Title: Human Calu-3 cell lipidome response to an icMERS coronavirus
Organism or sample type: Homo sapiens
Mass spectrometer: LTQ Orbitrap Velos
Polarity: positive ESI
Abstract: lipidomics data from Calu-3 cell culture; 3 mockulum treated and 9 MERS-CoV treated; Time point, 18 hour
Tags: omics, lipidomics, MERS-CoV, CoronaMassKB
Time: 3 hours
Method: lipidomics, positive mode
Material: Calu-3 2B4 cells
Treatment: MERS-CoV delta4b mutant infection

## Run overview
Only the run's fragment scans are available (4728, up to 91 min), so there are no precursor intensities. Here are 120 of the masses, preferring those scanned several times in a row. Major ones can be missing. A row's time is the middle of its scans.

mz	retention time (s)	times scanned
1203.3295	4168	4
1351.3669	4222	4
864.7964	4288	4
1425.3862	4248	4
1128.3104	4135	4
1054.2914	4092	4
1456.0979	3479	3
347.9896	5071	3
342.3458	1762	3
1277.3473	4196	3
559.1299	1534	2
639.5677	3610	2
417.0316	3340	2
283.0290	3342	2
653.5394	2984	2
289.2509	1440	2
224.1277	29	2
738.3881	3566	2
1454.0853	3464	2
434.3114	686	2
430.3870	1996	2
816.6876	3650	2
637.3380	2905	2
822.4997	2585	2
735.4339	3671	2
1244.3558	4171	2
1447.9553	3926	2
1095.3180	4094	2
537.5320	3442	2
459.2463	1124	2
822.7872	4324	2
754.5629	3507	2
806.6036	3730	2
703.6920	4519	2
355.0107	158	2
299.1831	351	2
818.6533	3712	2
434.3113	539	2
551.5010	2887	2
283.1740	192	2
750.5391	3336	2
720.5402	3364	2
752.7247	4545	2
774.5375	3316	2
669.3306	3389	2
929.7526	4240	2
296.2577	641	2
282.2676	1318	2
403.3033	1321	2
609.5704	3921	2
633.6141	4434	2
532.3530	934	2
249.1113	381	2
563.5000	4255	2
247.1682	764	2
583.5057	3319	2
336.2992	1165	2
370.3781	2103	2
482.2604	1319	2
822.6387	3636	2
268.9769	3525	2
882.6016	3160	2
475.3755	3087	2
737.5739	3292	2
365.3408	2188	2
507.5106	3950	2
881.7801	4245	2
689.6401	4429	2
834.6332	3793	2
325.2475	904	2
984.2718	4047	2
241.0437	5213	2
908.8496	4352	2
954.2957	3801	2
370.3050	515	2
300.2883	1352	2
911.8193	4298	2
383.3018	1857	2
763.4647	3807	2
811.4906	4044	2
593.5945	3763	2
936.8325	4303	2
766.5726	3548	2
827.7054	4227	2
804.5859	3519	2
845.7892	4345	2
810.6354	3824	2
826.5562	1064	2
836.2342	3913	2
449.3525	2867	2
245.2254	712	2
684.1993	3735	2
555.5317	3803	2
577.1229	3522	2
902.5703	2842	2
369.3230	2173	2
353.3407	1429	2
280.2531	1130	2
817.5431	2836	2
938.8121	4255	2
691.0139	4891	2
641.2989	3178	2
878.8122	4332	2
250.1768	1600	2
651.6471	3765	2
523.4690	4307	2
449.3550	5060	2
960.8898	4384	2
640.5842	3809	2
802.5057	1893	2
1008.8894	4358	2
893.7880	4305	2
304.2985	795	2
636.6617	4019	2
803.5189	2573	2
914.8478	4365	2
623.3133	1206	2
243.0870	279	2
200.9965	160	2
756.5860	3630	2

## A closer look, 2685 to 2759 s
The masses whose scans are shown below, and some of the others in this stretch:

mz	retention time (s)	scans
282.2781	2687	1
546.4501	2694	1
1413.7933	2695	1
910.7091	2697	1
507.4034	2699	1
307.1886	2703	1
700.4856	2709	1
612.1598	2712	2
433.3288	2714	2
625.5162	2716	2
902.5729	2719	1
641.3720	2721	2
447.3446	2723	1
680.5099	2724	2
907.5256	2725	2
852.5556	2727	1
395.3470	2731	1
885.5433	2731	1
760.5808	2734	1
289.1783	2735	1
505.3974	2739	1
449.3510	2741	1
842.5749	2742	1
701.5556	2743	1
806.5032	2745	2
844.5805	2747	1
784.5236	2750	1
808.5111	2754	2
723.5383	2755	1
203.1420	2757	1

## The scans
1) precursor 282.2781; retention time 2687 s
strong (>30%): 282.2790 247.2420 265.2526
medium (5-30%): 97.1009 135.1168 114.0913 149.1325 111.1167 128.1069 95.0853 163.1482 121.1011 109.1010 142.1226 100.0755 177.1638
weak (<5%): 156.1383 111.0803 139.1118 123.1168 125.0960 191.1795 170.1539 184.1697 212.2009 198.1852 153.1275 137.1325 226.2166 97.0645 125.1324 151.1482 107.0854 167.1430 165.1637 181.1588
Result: A weak lead: FA 18:1 amide, C18H35NO, [M+H]+. (p = 0.61).
Fragment ions: 282.2790: precursor | 265.2526: C18H33O+ (loss of NH3) | 247.2420: C18H31+ (loss of H2O + NH3) | 226.2166: C14H28NO+ (loss of C4H8) | 212.2009: C13H26NO+ (loss of C5H10) | 198.1852: C12H24NO+ (loss of C6H12) | 184.1697: C11H22NO+ (loss of C7H14) | 181.1588: C12H21O+ | 170.1539: C10H20NO+ | 167.1430: C11H19O+ | 165.1637: C12H21+ | 156.1383: C9H18NO+ | 153.1275: C10H17O+ | 151.1482: C11H19+ | 149.1325: C11H17+ | 142.1226: C8H16NO+ | 139.1118: C9H15O+ | 137.1325: C10H17+ | 135.1168: C10H15+ | 128.1069: C7H14NO+ | 125.1324: C9H17+ | 125.0960: C8H13O+ | 123.1168: C9H15+ | 121.1011: C9H13+ | 114.0913: C6H12NO+ | 111.1167: C8H15+ | 111.0803: C7H11O+ | 109.1010: C8H13+ | 107.0854: C8H11+ | 100.0755: C5H10NO+ | 97.1009: C7H13+ | 97.0645: C6H9O+ | 95.0853: C7H11+

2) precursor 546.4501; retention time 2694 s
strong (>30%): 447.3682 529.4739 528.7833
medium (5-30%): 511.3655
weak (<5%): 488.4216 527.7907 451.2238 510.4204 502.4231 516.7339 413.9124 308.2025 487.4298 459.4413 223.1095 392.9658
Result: Tentative composition C34H60NO4+. (p = 0.55).
Fragment ions: 447.3682: C28H49NO3+•

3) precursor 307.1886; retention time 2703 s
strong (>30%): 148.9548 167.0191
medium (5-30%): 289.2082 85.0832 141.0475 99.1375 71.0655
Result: Composition C18H27O4+; not identified further. This scan alone may not settle the call. Some main peaks are unassigned, so the spectrum may be mixed.

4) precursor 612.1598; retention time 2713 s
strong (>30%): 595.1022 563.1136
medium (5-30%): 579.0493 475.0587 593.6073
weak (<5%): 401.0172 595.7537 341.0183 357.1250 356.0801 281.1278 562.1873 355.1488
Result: Likely siloxane background ion. This scan alone may not settle the call. (p = 0.93)

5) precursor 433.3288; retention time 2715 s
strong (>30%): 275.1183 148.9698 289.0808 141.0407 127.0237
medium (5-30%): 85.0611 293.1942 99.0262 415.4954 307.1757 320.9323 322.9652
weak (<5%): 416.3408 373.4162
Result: Tentative composition C27H45O4+. This scan alone may not settle the call. Some main peaks are unassigned, so the spectrum may be mixed.

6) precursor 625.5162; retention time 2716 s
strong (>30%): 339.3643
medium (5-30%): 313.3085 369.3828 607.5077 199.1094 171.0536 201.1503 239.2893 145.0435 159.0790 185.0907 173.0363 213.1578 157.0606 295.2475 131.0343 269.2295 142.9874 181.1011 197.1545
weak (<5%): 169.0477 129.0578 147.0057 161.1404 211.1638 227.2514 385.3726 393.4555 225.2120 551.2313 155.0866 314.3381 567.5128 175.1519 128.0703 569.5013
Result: Composition C41H69O4+; not identified further. This scan alone may not settle the call.

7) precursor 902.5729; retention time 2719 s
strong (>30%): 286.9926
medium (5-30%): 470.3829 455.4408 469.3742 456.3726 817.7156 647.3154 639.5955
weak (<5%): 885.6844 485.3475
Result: Tentative composition C47H85NO13P+. Another ion of the same compound would help confirm this.

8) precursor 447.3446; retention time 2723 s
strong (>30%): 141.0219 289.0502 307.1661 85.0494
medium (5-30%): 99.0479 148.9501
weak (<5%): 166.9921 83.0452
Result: Tentative composition C28H47O4+. This scan alone may not settle the call. Some main peaks are unassigned, so the spectrum may be mixed.

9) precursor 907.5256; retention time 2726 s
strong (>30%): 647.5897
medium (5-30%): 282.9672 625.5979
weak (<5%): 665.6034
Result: Composition C47H81NaO13P+; not identified further. This scan alone may not settle the call.

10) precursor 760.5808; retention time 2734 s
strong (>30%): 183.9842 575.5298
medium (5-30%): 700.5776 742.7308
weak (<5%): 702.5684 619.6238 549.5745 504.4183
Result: Tentative composition C42H83NO8P+. This scan alone may not settle the call. Some main peaks are unassigned, so the spectrum may be mixed.

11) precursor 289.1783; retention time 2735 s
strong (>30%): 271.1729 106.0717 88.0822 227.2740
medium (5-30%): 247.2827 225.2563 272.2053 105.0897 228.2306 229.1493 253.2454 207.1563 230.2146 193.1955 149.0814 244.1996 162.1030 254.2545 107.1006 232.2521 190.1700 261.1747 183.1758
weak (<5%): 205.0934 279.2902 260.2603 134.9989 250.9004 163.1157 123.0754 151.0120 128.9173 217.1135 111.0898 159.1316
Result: Tentative composition C18H25O3+. Some main peaks are unassigned, so the spectrum may be mixed.

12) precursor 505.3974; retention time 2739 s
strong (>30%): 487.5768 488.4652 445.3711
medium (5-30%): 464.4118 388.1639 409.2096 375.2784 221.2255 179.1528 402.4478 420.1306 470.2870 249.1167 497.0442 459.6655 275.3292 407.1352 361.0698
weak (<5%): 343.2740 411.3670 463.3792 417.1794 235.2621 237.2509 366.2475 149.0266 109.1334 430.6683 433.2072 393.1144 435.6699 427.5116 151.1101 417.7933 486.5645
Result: Tentative composition C30H53N2O4+. This scan alone may not settle the call.

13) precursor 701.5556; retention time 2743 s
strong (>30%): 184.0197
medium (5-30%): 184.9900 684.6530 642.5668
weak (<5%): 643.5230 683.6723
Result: Tentative composition C39H78N2O6P+. This scan alone may not settle the call.

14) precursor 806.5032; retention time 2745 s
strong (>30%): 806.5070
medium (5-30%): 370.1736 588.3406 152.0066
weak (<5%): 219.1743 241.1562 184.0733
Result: [M+Na]+ of C48H69N3O6; a weak lead is CC(C)Cc1cc(Cn2c(=O)n(Cc3cc(CC(C)C)c(O)c(C(C)(C)C)c3)c(=O)n(Cc3cc(CC(C)C)c(O)c(C(C)(C)C)c3)c2=O)cc(C(C)(C)C)c1O or something close to it. (p = 0.51). Class: Benzene and substituted derivatives.
Fragment ions: 806.5070: precursor | 370.1736: C18H25N3NaO4+ | 241.1562: C15H22NaO+ | 219.1743: C15H23O+ | 152.0066: C3H3N3NaO3+

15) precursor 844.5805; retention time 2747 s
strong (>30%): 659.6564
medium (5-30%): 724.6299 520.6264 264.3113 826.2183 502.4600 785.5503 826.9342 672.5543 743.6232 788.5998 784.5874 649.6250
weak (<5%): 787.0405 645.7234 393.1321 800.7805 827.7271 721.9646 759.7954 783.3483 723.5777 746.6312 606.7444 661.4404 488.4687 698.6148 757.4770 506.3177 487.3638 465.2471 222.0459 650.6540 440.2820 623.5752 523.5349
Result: Tentative composition C49H83NO8P+. Some main peaks are unassigned, so the spectrum may be mixed.

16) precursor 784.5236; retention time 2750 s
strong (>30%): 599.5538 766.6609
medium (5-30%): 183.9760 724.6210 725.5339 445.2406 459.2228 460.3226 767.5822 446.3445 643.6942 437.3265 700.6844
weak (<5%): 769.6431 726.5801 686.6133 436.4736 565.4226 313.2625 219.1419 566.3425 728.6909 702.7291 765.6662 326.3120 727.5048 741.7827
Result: Appears at about the same time as scan 14, and together they fit one molecule, C48H69N3O6, as [M+Na]+ there and [M+H]+ here. The ion is then C48H70N3O6+.

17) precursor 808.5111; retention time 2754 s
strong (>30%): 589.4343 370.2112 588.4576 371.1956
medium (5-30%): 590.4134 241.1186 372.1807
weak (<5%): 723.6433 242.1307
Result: [M+Na]+ of C48H69N3O6; best candidate, uncertain: Irganox 3114, CC(C)(C)c1cc(Cn2c(=O)n(Cc3cc(C(C)(C)C)c(O)c(C(C)(C)C)c3)c(=O)n(Cc3cc(C(C)(C)C)c(O)c(C(C)(C)C)c3)c2=O)cc(C(C)(C)C)c1O. The selected precursor is its M+2 isotope peak. (p = 0.54)

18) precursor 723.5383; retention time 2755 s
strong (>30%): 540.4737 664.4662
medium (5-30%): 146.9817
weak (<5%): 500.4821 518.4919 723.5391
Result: A weak lead: SM 34:2;O2, C39H77N2O6P, [M+Na]+. (p = 0.54).
Fragment ions: 723.5391: precursor | 664.4662: C36H68NNaO6P+ (loss of C3H9N) | 540.4737: C34H63NNaO2+ | 146.9817: C2H5NaO4P+

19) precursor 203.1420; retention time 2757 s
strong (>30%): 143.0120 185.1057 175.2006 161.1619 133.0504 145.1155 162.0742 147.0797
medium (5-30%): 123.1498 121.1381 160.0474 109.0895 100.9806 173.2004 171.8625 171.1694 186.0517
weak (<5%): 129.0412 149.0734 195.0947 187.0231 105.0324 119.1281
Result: Neutral losses: C4H8 to 147.0797. Formula: undetermined. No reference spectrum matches.

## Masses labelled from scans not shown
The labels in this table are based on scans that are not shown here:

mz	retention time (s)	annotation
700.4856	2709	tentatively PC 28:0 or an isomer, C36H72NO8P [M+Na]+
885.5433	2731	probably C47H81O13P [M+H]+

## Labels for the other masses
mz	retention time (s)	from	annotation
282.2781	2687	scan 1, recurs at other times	tentatively FA 18:1 amide, C18H35NO [M+H]+, usually a lab contaminant (perhaps background, or a peak's tail)
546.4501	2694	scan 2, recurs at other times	tentatively C34H60NO4+ (perhaps background, or a peak's tail)
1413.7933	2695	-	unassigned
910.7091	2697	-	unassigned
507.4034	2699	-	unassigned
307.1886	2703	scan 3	probably C18H27O4+ (the spectrum may be mixed)
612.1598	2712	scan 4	probably a siloxane background ion
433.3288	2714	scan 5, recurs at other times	tentatively C27H45O4+ (the spectrum may be mixed) (perhaps background, or a peak's tail)
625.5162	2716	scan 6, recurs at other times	probably C41H69O4+ (perhaps background, or a peak's tail)
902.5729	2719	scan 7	tentatively C47H85NO13P+
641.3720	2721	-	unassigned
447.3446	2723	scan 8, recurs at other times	tentatively C28H47O4+ (the spectrum may be mixed) (perhaps background, or a peak's tail)
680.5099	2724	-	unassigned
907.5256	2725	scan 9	probably C47H81NaO13P+
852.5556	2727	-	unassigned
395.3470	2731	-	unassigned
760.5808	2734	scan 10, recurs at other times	tentatively C42H83NO8P+ (the spectrum may be mixed) (perhaps background, or a peak's tail)
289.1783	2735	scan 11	tentatively C18H25O3+ (the spectrum may be mixed)
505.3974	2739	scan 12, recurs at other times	tentatively C30H53N2O4+ (perhaps background, or a peak's tail)
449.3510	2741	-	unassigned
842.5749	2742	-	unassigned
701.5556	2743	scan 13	tentatively C39H78N2O6P+
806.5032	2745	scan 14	tentatively CC(C)Cc1cc(Cn2c(=O)n(Cc3cc(CC(C)C)c(O)c(C(C)(C)C)c3)c(=O)n(Cc3cc(CC(C)C)c(O)c(C(C)(C)C)c3)c2=O)cc(C(C)(C)C)c1O or an isomer, C48H69N3O6 [M+Na]+, usually a lab contaminant
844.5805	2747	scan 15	tentatively C49H83NO8P+ (the spectrum may be mixed)
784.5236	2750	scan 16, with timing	probably [M+H]+ of the molecule that gives 806.5032 (C48H69N3O6), usually a lab contaminant
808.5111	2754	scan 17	perhaps an isotope peak of C48H69N3NaO6+
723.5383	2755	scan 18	tentatively SM 34:2;O2, C39H77N2O6P [M+Na]+
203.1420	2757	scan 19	unassigned

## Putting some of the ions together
- At 2745 s, 2 masses probably come from one molecule, tentatively CC(C)Cc1cc(Cn2c(=O)n(Cc3cc(CC(C)C)c(O)c(C(C)(C)C)c3)c(=O)n(Cc3cc(CC(C)C)c(O)c(C(C)(C)C)c3)c2=O)cc(C(C)(C)C)c1O or an isomer (C48H69N3O6), usually a lab contaminant: 806.5032 [M+Na]+ and 784.5236 [M+H]+.